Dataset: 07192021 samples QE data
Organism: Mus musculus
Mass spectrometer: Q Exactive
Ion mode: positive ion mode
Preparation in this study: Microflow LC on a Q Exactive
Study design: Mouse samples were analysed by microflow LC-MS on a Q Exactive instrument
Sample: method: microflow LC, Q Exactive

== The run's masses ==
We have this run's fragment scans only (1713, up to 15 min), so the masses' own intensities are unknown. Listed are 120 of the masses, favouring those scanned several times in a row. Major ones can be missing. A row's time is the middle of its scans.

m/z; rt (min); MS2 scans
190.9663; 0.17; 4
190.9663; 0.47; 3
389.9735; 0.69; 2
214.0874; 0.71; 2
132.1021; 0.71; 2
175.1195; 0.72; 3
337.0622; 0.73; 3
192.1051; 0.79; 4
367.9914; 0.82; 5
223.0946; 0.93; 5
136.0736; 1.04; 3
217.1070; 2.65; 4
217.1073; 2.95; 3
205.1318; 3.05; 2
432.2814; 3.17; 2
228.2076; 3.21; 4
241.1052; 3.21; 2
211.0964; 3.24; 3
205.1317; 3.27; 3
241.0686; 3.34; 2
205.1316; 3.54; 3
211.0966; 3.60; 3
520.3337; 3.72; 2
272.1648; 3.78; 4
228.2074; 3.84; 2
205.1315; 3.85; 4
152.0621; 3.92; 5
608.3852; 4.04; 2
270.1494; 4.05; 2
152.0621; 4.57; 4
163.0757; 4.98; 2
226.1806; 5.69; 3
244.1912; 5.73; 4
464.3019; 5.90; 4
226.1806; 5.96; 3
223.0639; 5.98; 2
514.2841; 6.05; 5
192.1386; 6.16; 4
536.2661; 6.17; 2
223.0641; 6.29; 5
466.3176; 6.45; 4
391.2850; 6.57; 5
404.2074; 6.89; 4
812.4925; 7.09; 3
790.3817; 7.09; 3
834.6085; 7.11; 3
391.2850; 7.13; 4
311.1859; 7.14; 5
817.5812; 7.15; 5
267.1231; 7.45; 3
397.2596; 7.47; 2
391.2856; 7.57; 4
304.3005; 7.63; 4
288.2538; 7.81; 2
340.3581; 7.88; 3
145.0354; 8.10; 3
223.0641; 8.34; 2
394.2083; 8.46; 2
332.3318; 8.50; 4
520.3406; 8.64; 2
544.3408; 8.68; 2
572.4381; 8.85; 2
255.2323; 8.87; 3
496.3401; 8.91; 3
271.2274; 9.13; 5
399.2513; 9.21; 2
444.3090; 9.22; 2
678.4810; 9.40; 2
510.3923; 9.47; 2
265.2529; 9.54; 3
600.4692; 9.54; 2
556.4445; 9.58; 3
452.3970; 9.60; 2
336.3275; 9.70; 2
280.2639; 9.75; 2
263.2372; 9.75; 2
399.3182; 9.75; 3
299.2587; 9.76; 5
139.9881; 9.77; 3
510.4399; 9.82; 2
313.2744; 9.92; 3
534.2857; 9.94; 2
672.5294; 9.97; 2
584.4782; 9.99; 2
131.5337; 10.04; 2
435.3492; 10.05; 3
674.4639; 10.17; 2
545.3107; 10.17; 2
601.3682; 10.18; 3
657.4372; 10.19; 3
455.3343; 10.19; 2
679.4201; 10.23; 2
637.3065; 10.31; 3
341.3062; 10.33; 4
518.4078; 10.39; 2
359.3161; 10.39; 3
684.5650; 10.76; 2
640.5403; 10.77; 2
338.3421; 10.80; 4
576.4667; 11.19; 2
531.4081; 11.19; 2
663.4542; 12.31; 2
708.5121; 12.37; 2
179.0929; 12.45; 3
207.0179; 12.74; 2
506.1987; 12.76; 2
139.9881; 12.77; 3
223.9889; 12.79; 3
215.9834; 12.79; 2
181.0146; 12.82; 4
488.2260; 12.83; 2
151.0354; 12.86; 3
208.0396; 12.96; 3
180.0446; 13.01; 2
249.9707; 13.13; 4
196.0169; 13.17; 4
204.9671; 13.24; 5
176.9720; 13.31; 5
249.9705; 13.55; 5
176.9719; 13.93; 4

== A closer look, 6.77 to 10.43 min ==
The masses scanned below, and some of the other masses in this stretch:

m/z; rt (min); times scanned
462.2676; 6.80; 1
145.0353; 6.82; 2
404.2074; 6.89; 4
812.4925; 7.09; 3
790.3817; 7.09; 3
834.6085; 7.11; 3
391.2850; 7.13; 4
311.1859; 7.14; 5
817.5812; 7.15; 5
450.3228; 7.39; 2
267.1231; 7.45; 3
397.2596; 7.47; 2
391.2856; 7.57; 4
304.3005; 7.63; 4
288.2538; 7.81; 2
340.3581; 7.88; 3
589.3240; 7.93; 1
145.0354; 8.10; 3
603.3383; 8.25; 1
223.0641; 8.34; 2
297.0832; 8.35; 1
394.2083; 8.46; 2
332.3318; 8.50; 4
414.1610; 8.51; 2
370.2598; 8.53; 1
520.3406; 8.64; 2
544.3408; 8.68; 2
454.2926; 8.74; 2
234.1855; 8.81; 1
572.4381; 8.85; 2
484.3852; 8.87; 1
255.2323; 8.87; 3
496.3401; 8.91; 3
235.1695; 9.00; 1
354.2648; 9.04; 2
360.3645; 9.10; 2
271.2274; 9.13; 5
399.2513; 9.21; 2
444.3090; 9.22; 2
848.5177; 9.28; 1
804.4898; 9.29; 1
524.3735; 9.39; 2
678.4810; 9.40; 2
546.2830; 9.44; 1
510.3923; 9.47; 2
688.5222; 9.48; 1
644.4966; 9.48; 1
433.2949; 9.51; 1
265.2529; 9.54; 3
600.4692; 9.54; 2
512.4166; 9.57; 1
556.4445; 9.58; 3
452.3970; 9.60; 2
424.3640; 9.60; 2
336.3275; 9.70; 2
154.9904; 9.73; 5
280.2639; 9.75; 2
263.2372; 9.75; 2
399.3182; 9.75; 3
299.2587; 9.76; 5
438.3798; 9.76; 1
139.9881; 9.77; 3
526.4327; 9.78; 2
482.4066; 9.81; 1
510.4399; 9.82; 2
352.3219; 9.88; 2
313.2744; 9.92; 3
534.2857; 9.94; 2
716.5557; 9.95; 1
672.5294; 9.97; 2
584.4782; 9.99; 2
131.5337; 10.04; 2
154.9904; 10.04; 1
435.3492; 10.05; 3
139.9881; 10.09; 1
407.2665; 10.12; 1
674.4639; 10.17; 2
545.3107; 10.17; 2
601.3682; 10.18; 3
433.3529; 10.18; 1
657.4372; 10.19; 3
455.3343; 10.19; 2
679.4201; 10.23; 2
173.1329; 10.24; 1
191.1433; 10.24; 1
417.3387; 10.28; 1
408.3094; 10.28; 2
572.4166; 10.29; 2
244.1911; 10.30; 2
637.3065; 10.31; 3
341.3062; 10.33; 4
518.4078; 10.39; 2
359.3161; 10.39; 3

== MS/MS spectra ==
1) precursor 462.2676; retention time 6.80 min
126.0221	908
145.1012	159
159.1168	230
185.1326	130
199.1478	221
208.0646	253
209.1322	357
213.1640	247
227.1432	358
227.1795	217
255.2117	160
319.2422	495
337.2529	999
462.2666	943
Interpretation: Best ion formula, uncertain: C26H40NO4S+. Estimated probability 0.64.
Fragment ions:
126.0221: C2H8NO3S+
145.1012: C11H13+
159.1168: C12H15+
185.1326: C14H17+
199.1478: C15H19+
208.0646: C7H14NO4S+
209.1322: C16H17+
213.1640: C16H21+
227.1432: C16H19O+
227.1795: C17H23+
255.2117: C19H27+
319.2422: C24H31+
337.2529: C24H33O+
462.2666: C26H40NO4S+ precursor

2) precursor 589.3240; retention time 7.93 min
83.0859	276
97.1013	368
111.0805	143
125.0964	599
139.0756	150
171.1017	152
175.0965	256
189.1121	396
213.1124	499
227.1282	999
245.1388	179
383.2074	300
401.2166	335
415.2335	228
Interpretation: Best ion formula, uncertain: C29H49O12+.
Fragment ions:
83.0859: C6H11+
97.1013: C7H13+
111.0805: C7H11O+
125.0964: C8H13O+
139.0756: C8H11O2+
171.1017: C9H15O3+
175.0965: C8H15O4+
189.1121: C9H17O4+
213.1124: C11H17O4+
227.1282: C12H19O4+
245.1388: C12H21O5+
383.2074: C20H31O7+
401.2166: C20H33O8+
415.2335: C21H35O8+

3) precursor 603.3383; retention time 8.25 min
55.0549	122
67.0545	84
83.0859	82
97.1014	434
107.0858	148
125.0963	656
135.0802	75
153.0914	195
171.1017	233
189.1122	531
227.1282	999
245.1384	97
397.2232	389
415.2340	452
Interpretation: Best ion formula, uncertain: C30H51O12+.
Fragment ions:
55.0549: C4H7+
67.0545: C5H7+
83.0859: C6H11+
97.1014: C7H13+
107.0858: C8H11+
125.0963: C8H13O+
135.0802: C9H11O+
153.0914: C9H13O2+
171.1017: C9H15O3+
189.1122: C9H17O4+
227.1282: C12H19O4+
245.1384: C12H21O5+
397.2232: C21H33O7+
415.2340: C21H35O8+

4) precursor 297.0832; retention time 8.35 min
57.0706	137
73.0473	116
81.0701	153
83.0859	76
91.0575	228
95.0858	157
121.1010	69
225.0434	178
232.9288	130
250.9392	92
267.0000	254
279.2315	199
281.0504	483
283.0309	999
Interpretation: Reads as metal adduct ion. This scan alone may not settle the call. Estimated probability 0.78.

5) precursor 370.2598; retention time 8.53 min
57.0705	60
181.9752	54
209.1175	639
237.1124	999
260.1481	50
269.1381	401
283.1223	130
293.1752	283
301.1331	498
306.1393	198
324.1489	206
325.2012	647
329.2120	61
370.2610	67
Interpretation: Best ion formula, uncertain: C20H36NO5+. This spectrum alone may not be enough to confirm it. Much of the strong signal is not assigned to this ion.

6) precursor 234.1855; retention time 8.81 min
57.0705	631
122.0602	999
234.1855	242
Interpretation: Likely formula C15H23NO ([M+H]+, ion C15H24NO+). Estimated probability 0.90.
Fragment ions:
57.0705: C4H9+
122.0602: C7H8NO+
234.1855: C15H24NO+ precursor

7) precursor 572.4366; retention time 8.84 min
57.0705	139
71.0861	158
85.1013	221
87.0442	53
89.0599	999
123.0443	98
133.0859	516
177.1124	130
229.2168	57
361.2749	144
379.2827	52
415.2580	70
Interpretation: [M+NH4]+ of C28H58O10; a weak lead is CCCCCCCCCCOCCOCCOCCOCCOCCOCCOCCOCCOCCO or something close to it. Estimated probability 0.52. Class: Organooxygen compounds.
Fragment ions:
57.0705: C4H9+
71.0861: C5H11+
85.1013: C6H13+
87.0442: C4H7O2+
89.0599: C4H9O2+
123.0443: C7H7O2+
133.0859: C6H13O3+
177.1124: C8H17O4+
229.2168: C14H29O2+

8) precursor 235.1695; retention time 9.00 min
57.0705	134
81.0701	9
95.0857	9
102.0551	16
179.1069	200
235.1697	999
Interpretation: [M+H]+ of C15H22O2, probably 3,5-Ditert-butyl-4-hydroxybenzaldehyde, CC(C)(C)c1cc(C=O)cc(C(C)(C)C)c1O. Estimated probability 0.87.
Chance of each structure for C15H22O2 [M+H]+:
3,5-Ditert-butyl-4-hydroxybenzaldehyde, CC(C)(C)c1cc(C=O)cc(C(C)(C)C)c1O (0.87)
3,5-Di-tert-butylsalicylaldehyde, CC(C)(C)c1cc(C=O)c(O)c(C(C)(C)C)c1 (0.06)
none of these (0.07)
Fragment ions:
57.0705: C4H9+ from *C(C)(C)C
81.0701: C6H9+
95.0857: C7H11+
179.1069: C11H15O2+ from *c1cc(C=O)cc(C(C)(C)C)c1O
235.1697: C15H23O2+ precursor

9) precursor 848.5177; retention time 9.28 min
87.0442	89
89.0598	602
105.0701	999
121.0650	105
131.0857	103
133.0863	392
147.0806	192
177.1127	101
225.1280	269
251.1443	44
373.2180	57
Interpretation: Likely formula C46H70O13 ([M+NH4]+, ion C46H74NO13+). Estimated probability 0.71.
Chance of each structure for C46H70O13 [M+NH4]+:
CC(OCCOCCOCCOCCOCCOCCOCCOCCOCCOCCOCCOCCOc1ccc(C(C)c2ccccc2)cc1)c1ccccc1 (in silico) (0.11)
none of these (0.89)
Fragment ions:
87.0442: C4H7O2+
105.0701: C8H9+
121.0650: C8H9O+
131.0857: C10H11+
147.0806: C10H11O+
225.1280: C16H17O+
251.1443: C18H19O+
373.2180: C26H29O2+

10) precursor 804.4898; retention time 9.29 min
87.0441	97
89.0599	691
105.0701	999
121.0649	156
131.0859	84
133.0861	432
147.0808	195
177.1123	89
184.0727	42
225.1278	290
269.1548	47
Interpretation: Likely formula C44H66O12 ([M+NH4]+, ion C44H70NO12+). Estimated probability 0.71.
Fragment ions:
87.0441: C4H7O2+
105.0701: C8H9+
121.0649: C8H9O+
131.0859: C10H11+
147.0808: C10H11O+
225.1278: C16H17O+
269.1548: C18H21O2+

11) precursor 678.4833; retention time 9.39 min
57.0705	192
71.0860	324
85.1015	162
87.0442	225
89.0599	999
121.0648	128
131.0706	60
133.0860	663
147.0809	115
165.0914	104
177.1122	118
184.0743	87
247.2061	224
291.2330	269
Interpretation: Likely formula C35H64O11 ([M+NH4]+, ion C35H68NO11+). Estimated probability 0.98. Class: Phenol ethers.
Chance of each structure for C35H64O11 [M+NH4]+:
CCCCCCCCCc1ccc(OCCOCCOCCOCCOCCOCCOCCOCCOCCOCCO)cc1 (0.29)
CCCCCCC(C)(C)c1ccc(OCCOCCOCCOCCOCCOCCOCCOCCOCCOCCO)cc1 (0.14)
CC(C)C(C)CC(C)(C)c1ccc(OCCOCCOCCOCCOCCOCCOCCOCCOCCOCCO)cc1 (0.06)
CC(C)CCCCCCc1ccc(OCCOCCOCCOCCOCCOCCOCCOCCOCCOCCO)cc1 (0.03)
none of these (0.48)
Fragment ions:
57.0705: C4H9+
71.0860: C5H11+
85.1015: C6H13+
87.0442: C4H7O2+
89.0599: C4H9O2+
121.0648: C8H9O+
131.0706: C6H11O3+
133.0860: C6H13O3+
147.0809: C10H11O+
165.0914: C10H13O2+
177.1122: C8H17O4+
247.2061: C17H27O+
291.2330: C19H31O2+

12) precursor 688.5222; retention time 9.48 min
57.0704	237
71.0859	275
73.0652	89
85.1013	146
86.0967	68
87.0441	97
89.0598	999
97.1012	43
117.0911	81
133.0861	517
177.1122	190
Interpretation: [M+NH4]+ of C34H70O12; a weak lead is CCCCCCCCCCCCOCCOCCOCCOCCOCCOCCOCCOCCOCCOCCOCCO or something close to it. Estimated probability 0.57. Class: Organooxygen compounds.
Fragment ions:
57.0704: C4H9+
71.0859: C5H11+
73.0652: C4H9O+
85.1013: C6H13+
87.0441: C4H7O2+
89.0598: C4H9O2+
97.1012: C7H13+
117.0911: C6H13O2+
133.0861: C6H13O3+
177.1122: C8H17O4+

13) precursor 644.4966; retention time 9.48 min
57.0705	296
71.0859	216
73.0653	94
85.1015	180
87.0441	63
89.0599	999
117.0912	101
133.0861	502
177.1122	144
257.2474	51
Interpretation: [M+NH4]+ of C32H66O11; a weak lead is CCCCCCCCCCCCOCCOCCOCCOCCOCCOCCOCCOCCOCCOCCO or something close to it. Estimated probability 0.54. Class: Organooxygen compounds.
Fragment ions:
57.0705: C4H9+
71.0859: C5H11+
73.0653: C4H9O+
85.1015: C6H13+
87.0441: C4H7O2+
89.0599: C4H9O2+
117.0912: C6H13O2+
133.0861: C6H13O3+
177.1122: C8H17O4+
257.2474: C16H33O2+

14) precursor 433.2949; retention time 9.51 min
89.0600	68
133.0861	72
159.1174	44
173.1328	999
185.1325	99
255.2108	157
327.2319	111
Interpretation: Tentatively CC(C)c1ccc2c(c1)CCC1C(C)(C(=O)OCCOCCOCCO)CCCC21C (C26H40O5, [M+H]+). Estimated probability 0.68. Class: Prenol lipids.
Chance of each structure for C26H40O5 [M+H]+:
CC(C)c1ccc2c(c1)CCC1C(C)(C(=O)OCCOCCOCCO)CCCC21C (0.68)
none of these (0.32)
Fragment ions:
159.1174: C12H15+
173.1328: C13H17+
185.1325: C14H17+
255.2108: C19H27+
327.2319: C22H31O2+

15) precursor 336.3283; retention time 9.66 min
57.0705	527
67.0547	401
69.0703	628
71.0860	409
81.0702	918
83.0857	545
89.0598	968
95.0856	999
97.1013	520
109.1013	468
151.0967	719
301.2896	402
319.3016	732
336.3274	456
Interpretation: Best ion formula, uncertain: C22H42NO+. Estimated probability 0.87.
Fragment ions:
57.0705: C4H9+
67.0547: C5H7+
69.0703: C5H9+
71.0860: C5H11+
81.0702: C6H9+
83.0857: C6H11+
95.0856: C7H11+
97.1013: C7H13+
109.1013: C8H13+
301.2896: C22H37+ (H2O + NH3 lost)
336.3274: C22H42NO+ precursor

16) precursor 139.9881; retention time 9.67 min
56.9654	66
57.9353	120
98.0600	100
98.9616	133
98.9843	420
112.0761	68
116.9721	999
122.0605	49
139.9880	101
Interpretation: Reads as inorganic or metal-containing ion. Estimated probability 0.80.

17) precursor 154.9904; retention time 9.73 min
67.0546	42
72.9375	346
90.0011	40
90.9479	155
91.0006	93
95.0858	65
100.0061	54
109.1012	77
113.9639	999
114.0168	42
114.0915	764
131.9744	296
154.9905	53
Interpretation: Probably not a sample metabolite as such: iron adduct ion, FeC4H7N2O+. Estimated probability 0.96.

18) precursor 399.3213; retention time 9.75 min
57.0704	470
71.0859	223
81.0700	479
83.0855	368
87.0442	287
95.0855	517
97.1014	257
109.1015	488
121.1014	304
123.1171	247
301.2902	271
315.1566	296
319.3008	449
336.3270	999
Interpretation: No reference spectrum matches. Formula candidates: C22H43N2O4+, score 0.21.

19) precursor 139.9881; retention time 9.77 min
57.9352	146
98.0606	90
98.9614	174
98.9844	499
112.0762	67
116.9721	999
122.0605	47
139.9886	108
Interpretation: Reads as inorganic or metal-containing ion. Estimated probability 0.80.

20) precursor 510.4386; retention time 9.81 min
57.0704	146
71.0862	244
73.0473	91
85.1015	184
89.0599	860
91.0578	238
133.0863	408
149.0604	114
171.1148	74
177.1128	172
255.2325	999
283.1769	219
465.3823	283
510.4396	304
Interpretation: Likely formula C27H56O7 ([M+NH4]+, ion C27H60NO7+). Estimated probability 0.87.
Chance of each structure for C27H56O7 [M+NH4]+:
CCCCCCCCCCCCCCCOCCOCCOCCOCCOCCOCCO (0.51)
none of these (0.49)
Fragment ions:
57.0704: C4H9+
71.0862: C5H11+
85.1015: C6H13+
149.0604: C9H9O2+
255.2325: C16H31O2+
510.4396: C27H60NO7+ precursor

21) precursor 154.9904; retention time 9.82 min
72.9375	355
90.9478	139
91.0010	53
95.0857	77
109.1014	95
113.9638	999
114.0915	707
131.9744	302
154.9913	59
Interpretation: Probably not a sample metabolite as such: iron adduct ion, FeC4H7N2O+. Estimated probability 0.96.

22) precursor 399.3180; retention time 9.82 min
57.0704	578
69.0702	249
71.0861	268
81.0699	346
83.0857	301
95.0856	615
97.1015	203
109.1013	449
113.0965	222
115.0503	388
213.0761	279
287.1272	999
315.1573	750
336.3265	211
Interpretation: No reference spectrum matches. No confident formula.

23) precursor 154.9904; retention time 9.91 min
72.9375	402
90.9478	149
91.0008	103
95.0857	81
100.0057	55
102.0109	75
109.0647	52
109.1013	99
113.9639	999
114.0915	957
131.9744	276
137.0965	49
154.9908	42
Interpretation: Probably not a sample metabolite as such: iron adduct ion, FeC4H7N2O+. Estimated probability 0.96.

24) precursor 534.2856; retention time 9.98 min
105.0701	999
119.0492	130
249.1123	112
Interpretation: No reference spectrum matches. Formula candidates: C32H40NO6+, score 0.80. Assuming C32H40NO6+: peaks explained: 249.1123 C14H17O4+, 119.0492 C8H7O+, 105.0701 C8H9+.

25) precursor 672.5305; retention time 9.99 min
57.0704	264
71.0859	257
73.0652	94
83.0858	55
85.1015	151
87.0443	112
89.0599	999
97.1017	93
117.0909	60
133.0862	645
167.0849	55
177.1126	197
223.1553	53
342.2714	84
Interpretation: [M+NH4]+ of C34H70O11; a weak lead is CCCCCCCCCCCCCCOCCOCCOCCOCCOCCOCCOCCOCCOCCOCCO or something close to it. Estimated probability 0.60. Class: Organooxygen compounds.
Fragment ions:
57.0704: C4H9+
71.0859: C5H11+
73.0652: C4H9O+
83.0858: C6H11+
85.1015: C6H13+
87.0443: C4H7O2+
89.0599: C4H9O2+
97.1017: C7H13+
117.0909: C6H13O2+
133.0862: C6H13O3+
167.0849: C13H11+
177.1126: C8H17O4+
223.1553: C10H23O5+

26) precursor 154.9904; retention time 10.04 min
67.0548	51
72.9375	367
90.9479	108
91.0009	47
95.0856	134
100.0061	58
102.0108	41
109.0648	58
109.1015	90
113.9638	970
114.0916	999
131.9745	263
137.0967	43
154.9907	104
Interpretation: Probably not a sample metabolite as such: iron adduct ion, FeC4H7N2O+. Estimated probability 0.96.

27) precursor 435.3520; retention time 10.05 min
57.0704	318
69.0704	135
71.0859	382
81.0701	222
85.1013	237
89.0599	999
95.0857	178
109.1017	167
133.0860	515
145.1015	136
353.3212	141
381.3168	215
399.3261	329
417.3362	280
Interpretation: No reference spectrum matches. No confident formula.

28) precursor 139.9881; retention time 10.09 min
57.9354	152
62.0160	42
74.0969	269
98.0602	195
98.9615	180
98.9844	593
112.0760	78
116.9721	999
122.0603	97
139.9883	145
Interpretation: Reads as inorganic or metal-containing ion. Estimated probability 0.80.

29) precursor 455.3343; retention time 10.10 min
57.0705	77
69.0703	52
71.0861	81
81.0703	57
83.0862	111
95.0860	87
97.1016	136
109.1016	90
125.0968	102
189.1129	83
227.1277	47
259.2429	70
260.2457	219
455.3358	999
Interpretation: Likely formula C24H48O6 ([M+Na]+, ion C24H48NaO6+). Another ion of the same compound would help confirm this. Estimated probability 0.75.
Fragment ions:
57.0705: C4H9+
69.0703: C5H9+
71.0861: C5H11+
81.0703: C6H9+
83.0862: C6H11+
95.0860: C7H11+
97.1016: C7H13+
109.1016: C8H13+
125.0968: C8H13O+
189.1129: C9H17O4+
227.1277: C12H19O4+
455.3358: C24H48NaO6+ precursor

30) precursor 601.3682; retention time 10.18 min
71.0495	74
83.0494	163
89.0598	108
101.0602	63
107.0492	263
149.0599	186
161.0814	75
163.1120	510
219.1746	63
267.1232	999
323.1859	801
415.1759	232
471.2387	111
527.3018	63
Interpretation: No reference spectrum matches. No confident formula.

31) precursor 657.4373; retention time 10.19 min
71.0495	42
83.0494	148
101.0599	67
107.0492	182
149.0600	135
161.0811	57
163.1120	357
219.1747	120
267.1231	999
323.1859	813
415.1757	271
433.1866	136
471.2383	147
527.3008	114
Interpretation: Tentatively CC(C)(C)c1cc(CCC(=O)OCC(CO)(CO)COC(=O)CCc2cc(C(C)(C)C)c(O)c(C(C)(C)C)c2)cc(C(C)(C)C)c1O (C39H60O8, [M+H]+). Estimated probability 0.62. Class: Benzene and substituted derivatives.
Chance of each structure for C39H60O8 [M+H]+:
CC(C)(C)c1cc(CCC(=O)OCC(CO)(CO)COC(=O)CCc2cc(C(C)(C)C)c(O)c(C(C)(C)C)c2)cc(C(C)(C)C)c1O (0.62)
CC(C)(C)c1cc(CCC(=O)OCC(C)(COC(=O)CCc2cc(C(C)(C)C)c(O)c(C(C)(C)C)c2)C(O)O)cc(C(C)(C)C)c1O (0.07)
none of these (0.31)
Fragment ions:
71.0495: C4H7O+
83.0494: C5H7O+
101.0599: C5H9O2+
107.0492: C7H7O+
149.0600: C9H9O2+
161.0811: C7H13O4+
163.1120: C11H15O+
219.1747: C15H23O+
267.1231: C14H19O5+
323.1859: C18H27O5+
415.1757: C23H27O7+
433.1866: C23H29O8+
471.2383: C27H35O7+
527.3008: C31H43O7+

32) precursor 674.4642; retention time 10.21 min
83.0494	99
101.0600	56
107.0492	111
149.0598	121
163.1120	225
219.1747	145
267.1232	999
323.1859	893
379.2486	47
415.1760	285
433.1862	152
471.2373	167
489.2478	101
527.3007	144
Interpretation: Elutes with scan 31, and the two masses fit one molecule, C39H60O8, as [M+H]+ there and [M+NH4]+ here. [M+NH4]+ of C39H60O8, probably CC(C)(C)c1cc(CCC(=O)OCC(CO)(CO)COC(=O)CCc2cc(C(C)(C)C)c(O)c(C(C)(C)C)c2)cc(C(C)(C)C)c1O. Estimated probability 0.77. Class: Benzene and substituted derivatives.
Chance of each structure for C39H60O8 [M+NH4]+:
CC(C)(C)c1cc(CCC(=O)OCC(CO)(CO)COC(=O)CCc2cc(C(C)(C)C)c(O)c(C(C)(C)C)c2)cc(C(C)(C)C)c1O (0.77)
none of these (0.23)
Fragment ions:
83.0494: C5H7O+
101.0600: C5H9O2+
107.0492: C7H7O+ hydroxybenzyl
149.0598: C9H9O2+
163.1120: C11H15O+
219.1747: C15H23O+ from *Cc1cc(C(C)(C)C)c(O)c(C(C)(C)C)c1
267.1232: C14H19O5+
323.1859: C18H27O5+
379.2486: C22H35O5+
433.1862: C23H29O8+
489.2478: C27H37O8+

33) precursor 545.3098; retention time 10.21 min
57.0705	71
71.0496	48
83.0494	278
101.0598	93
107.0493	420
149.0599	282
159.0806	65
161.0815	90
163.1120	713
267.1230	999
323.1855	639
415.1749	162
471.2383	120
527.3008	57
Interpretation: [M+H]+ of C31H44O8, probably CC(C)(C)c1cc(CCC(=O)OCC(CO)(CO)COC(=O)CCc2ccc(O)c(C(C)(C)C)c2)ccc1O. Estimated probability 0.72. Class: Benzene and substituted derivatives.
Chance of each structure for C31H44O8 [M+H]+:
CC(C)(C)c1cc(CCC(=O)OCC(CO)(CO)COC(=O)CCc2ccc(O)c(C(C)(C)C)c2)ccc1O (0.72)
none of these (0.28)
Fragment ions:
57.0705: C4H9+ from *C(C)(C)C
71.0496: C4H7O+
83.0494: C5H7O+
101.0598: C5H9O2+
107.0493: C7H7O+ hydroxybenzyl
149.0599: C9H9O2+
159.0806: C11H11O+
161.0815: C7H13O4+
163.1120: C11H15O+ from *Cc1ccc(O)c(C(C)(C)C)c1
267.1230: C14H19O5+
323.1855: C18H27O5+ from *CC(CO)(CO)COC(=O)CCc1ccc(O)c(C(C)(C)C)c1
415.1749: C23H27O7+
471.2383: C27H35O7+ (C4H10O lost)
527.3008: C31H43O7+ (H2O lost)

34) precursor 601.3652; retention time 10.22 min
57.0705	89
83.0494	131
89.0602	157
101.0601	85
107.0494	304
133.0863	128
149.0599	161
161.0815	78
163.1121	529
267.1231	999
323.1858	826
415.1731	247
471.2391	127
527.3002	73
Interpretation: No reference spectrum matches. No confident formula.

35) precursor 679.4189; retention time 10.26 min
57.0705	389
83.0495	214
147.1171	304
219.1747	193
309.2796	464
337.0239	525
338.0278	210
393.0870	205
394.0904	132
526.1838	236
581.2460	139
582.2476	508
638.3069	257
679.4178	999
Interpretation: Comes out with scan 32, and the two masses fit one molecule, C39H60O8, as [M+NH4]+ there and [M+Na]+ here. So this ion is probably C39H60NaO8+.

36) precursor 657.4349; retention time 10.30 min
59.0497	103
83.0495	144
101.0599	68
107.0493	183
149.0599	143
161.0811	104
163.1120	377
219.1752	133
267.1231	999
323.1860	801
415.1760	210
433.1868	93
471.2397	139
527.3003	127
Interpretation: Comes out with scan 32, and together they fit one molecule, C39H60O8, as [M+NH4]+ there and [M+H]+ here. Tentatively CC(C)(C)c1cc(CCC(=O)OCC(CO)(CO)COC(=O)CCc2cc(C(C)(C)C)c(O)c(C(C)(C)C)c2)cc(C(C)(C)C)c1O (C39H60O8, [M+H]+). Estimated probability 0.61. Class: Benzene and substituted derivatives.
Chance of each structure for C39H60O8 [M+H]+:
CC(C)(C)c1cc(CCC(=O)OCC(CO)(CO)COC(=O)CCc2cc(C(C)(C)C)c(O)c(C(C)(C)C)c2)cc(C(C)(C)C)c1O (0.61)
CC(C)(C)c1cc(CCC(=O)OCC(C)(COC(=O)CCc2cc(C(C)(C)C)c(O)c(C(C)(C)C)c2)C(O)O)cc(C(C)(C)C)c1O (0.07)
none of these (0.32)
Fragment ions:
59.0497: C3H7O+
83.0495: C5H7O+
101.0599: C5H9O2+
107.0493: C7H7O+
149.0599: C9H9O2+
161.0811: C7H13O4+
163.1120: C11H15O+
219.1752: C15H23O+
267.1231: C14H19O5+
323.1860: C18H27O5+
415.1760: C23H27O7+
433.1868: C23H29O8+
471.2397: C27H35O7+
527.3003: C31H43O7+

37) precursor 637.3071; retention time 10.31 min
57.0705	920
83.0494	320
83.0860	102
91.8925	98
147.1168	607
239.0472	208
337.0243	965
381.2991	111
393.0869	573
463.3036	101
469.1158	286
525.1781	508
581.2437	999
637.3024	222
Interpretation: Tentatively CC(C)(C)c1ccc(OP2(=O)OCC3(CO2)COP(=O)(Oc2ccc(C(C)(C)C)cc2C(C)(C)C)OC3)c(C(C)(C)C)c1 (C33H50O8P2, [M+H]+). Estimated probability 0.64.
Chance of each structure for C33H50O8P2 [M+H]+:
CC(C)(C)c1ccc(OP2(=O)OCC3(CO2)COP(=O)(Oc2ccc(C(C)(C)C)cc2C(C)(C)C)OC3)c(C(C)(C)C)c1 (0.64)
none of these (0.36)
Fragment ions:
57.0705: C4H9+
83.0494: C5H7O+
83.0860: C6H11+
147.1168: C11H15+
239.0472: C11H12O4P+
337.0243: C11H15O8P2+
393.0869: C15H23O8P2+
581.2437: C29H43O8P2+ (C4H8 lost)
637.3024: C33H51O8P2+ precursor

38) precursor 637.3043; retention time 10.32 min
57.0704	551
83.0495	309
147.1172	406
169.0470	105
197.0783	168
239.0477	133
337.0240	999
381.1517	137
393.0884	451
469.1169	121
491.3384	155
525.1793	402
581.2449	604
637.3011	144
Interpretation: Tentatively CC(C)(C)c1ccc(OP2(=O)OCC3(CO2)COP(=O)(Oc2ccc(C(C)(C)C)cc2C(C)(C)C)OC3)c(C(C)(C)C)c1 (C33H50O8P2, [M+H]+). Estimated probability 0.62.
Chance of each structure for C33H50O8P2 [M+H]+:
CC(C)(C)c1ccc(OP2(=O)OCC3(CO2)COP(=O)(Oc2ccc(C(C)(C)C)cc2C(C)(C)C)OC3)c(C(C)(C)C)c1 (0.62)
none of these (0.38)
Fragment ions:
57.0704: C4H9+
83.0495: C5H7O+
147.1172: C11H15+
239.0477: C11H12O4P+
337.0240: C11H15O8P2+
393.0884: C15H23O8P2+
469.1169: C21H27O8P2+
525.1793: C25H35O8P2+
581.2449: C29H43O8P2+ (C4H8 lost)
637.3011: C33H51O8P2+ precursor

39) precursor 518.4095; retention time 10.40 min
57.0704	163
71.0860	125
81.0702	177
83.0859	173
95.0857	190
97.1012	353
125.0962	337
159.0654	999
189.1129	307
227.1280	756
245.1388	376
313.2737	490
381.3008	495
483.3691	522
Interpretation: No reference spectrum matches. No confident formula.

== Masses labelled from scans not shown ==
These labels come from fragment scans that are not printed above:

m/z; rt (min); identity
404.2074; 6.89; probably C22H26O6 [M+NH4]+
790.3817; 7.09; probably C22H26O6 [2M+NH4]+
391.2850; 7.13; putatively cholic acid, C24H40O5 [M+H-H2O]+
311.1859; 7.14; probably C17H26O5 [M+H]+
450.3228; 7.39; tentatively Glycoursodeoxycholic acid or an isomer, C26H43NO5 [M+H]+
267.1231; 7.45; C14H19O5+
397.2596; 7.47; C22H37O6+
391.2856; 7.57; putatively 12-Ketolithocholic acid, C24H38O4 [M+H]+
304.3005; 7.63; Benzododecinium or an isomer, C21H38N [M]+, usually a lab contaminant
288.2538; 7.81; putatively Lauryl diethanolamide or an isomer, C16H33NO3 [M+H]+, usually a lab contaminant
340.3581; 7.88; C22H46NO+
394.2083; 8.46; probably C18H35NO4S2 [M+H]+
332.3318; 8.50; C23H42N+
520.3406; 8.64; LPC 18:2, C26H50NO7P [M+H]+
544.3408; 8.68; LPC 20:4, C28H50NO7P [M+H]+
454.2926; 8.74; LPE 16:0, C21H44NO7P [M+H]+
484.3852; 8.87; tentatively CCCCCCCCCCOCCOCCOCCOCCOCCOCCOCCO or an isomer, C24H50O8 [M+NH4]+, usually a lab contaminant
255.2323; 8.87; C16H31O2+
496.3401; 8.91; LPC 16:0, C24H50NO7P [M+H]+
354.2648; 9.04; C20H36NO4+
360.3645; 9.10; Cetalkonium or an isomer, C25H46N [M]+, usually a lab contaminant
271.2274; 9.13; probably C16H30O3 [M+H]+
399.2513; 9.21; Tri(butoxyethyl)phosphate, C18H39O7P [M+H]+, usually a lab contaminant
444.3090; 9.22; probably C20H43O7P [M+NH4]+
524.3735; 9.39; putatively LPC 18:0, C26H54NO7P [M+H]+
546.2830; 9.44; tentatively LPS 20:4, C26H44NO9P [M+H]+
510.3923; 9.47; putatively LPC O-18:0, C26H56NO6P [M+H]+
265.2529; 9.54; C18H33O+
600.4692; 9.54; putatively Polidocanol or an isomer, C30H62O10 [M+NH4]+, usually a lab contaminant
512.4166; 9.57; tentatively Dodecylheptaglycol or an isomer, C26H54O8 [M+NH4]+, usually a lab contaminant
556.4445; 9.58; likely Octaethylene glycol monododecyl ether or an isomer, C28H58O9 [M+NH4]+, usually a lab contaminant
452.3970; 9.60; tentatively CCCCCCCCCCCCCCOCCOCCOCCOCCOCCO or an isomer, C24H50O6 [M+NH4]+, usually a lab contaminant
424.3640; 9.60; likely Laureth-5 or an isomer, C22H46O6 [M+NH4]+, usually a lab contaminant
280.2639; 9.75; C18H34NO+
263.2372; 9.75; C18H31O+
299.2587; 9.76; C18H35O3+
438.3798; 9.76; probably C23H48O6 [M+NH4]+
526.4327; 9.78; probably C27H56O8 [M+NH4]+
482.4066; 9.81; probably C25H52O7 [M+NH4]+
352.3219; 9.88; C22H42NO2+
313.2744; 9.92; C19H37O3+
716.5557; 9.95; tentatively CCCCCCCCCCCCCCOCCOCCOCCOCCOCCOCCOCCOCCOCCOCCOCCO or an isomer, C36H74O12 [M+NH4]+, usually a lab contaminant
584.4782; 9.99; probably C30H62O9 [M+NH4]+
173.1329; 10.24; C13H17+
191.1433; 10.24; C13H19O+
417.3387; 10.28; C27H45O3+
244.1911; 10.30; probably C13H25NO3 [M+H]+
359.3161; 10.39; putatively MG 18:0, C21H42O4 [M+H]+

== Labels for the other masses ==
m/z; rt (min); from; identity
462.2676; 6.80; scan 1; tentatively C26H40NO4S+
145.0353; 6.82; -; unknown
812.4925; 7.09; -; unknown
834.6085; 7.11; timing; probably [2M+NH4]+ of the molecule that gives 391.2850 (putatively cholic acid)
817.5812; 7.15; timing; probably [2M+H]+ of the molecule that gives 391.2850 (putatively cholic acid)
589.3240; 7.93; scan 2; tentatively C29H49O12+
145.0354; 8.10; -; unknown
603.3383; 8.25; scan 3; tentatively C30H51O12+
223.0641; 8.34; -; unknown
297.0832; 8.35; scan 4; probably a metal adduct ion
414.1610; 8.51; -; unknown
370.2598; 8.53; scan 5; tentatively C20H36NO5+ (the spectrum may be mixed)
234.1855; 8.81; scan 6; probably C15H23NO [M+H]+
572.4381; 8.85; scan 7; tentatively CCCCCCCCCCOCCOCCOCCOCCOCCOCCOCCOCCOCCO or an isomer, C28H58O10 [M+NH4]+, usually a lab contaminant
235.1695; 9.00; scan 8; likely 3,5-Ditert-butyl-4-hydroxybenzaldehyde, C15H22O2 [M+H]+, usually a lab contaminant
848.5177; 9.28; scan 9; probably C46H70O13 [M+NH4]+
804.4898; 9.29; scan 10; probably C44H66O12 [M+NH4]+
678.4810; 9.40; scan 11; probably C35H64O11 [M+NH4]+
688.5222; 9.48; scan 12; tentatively CCCCCCCCCCCCOCCOCCOCCOCCOCCOCCOCCOCCOCCOCCOCCO or an isomer, C34H70O12 [M+NH4]+, usually a lab contaminant
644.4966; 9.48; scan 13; tentatively CCCCCCCCCCCCOCCOCCOCCOCCOCCOCCOCCOCCOCCOCCO or an isomer, C32H66O11 [M+NH4]+, usually a lab contaminant
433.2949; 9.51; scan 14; tentatively CC(C)c1ccc2c(c1)CCC1C(C)(C(=O)OCCOCCOCCO)CCCC21C, C26H40O5 [M+H]+, usually a lab contaminant
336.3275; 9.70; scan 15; tentatively C22H42NO+
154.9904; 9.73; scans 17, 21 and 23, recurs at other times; probably an iron adduct ion (perhaps background, or a peak's tail)
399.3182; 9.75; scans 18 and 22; unknown
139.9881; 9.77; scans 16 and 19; probably an inorganic or metal-containing ion
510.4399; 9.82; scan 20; probably C27H56O7 [M+NH4]+
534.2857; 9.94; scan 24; unknown
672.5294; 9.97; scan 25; tentatively CCCCCCCCCCCCCCOCCOCCOCCOCCOCCOCCOCCOCCOCCOCCO or an isomer, C34H70O11 [M+NH4]+, usually a lab contaminant
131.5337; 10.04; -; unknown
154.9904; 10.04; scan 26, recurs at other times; probably an iron adduct ion (perhaps background, or a peak's tail)
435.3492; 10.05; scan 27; unknown
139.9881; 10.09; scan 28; probably an inorganic or metal-containing ion
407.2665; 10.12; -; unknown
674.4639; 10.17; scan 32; likely CC(C)(C)c1cc(CCC(=O)OCC(CO)(CO)COC(=O)CCc2cc(C(C)(C)C)c(O)c(C(C)(C)C)c2)cc(C(C)(C)C)c1O, C39H60O8 [M+NH4]+, usually a lab contaminant
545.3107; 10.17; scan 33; likely CC(C)(C)c1cc(CCC(=O)OCC(CO)(CO)COC(=O)CCc2ccc(O)c(C(C)(C)C)c2)ccc1O, C31H44O8 [M+H]+, usually a lab contaminant
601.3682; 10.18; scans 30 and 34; unknown
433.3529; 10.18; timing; probably [M+H]+ of the molecule that gives 455.3343 (C24H48O6)
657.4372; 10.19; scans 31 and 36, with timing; probably [M+H]+ of the molecule that gives 674.4639 (C39H60O8), usually a lab contaminant
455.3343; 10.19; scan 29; probably C24H48O6 [M+Na]+
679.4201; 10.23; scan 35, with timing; probably [M+Na]+ of the molecule that gives 674.4639 (C39H60O8), usually a lab contaminant
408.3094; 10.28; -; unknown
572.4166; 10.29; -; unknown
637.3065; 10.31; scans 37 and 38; tentatively CC(C)(C)c1ccc(OP2(=O)OCC3(CO2)COP(=O)(Oc2ccc(C(C)(C)C)cc2C(C)(C)C)OC3)c(C(C)(C)C)c1, C33H50O8P2 [M+H]+, usually a lab contaminant
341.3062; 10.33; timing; probably [M+H-H2O]+ of the molecule that gives 359.3161 (putatively MG 18:0)
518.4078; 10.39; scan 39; unknown

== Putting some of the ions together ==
- At 7.13 min, 3 masses probably come from one molecule, putatively cholic acid (C24H40O5): 391.2850 [M+H-H2O]+, 817.5812 [2M+H]+ and 834.6085 [2M+NH4]+.
- At 10.17 min, 3 masses probably come from one molecule, likely CC(C)(C)c1cc(CCC(=O)OCC(CO)(CO)COC(=O)CCc2cc(C(C)(C)C)c(O)c(C(C)(C)C)c2)cc(C(C)(C)C)c1O (C39H60O8), usually a lab contaminant: 674.4639 [M+NH4]+, 657.4372 [M+H]+ and 679.4201 [M+Na]+.
- At 10.19 min, 2 masses probably come from one molecule, C24H48O6: 455.3343 [M+Na]+ and 433.3529 [M+H]+.
- At 10.39 min, 2 masses probably come from one molecule, putatively MG 18:0 (C21H42O4): 359.3161 [M+H]+ and 341.3062 [M+H-H2O]+.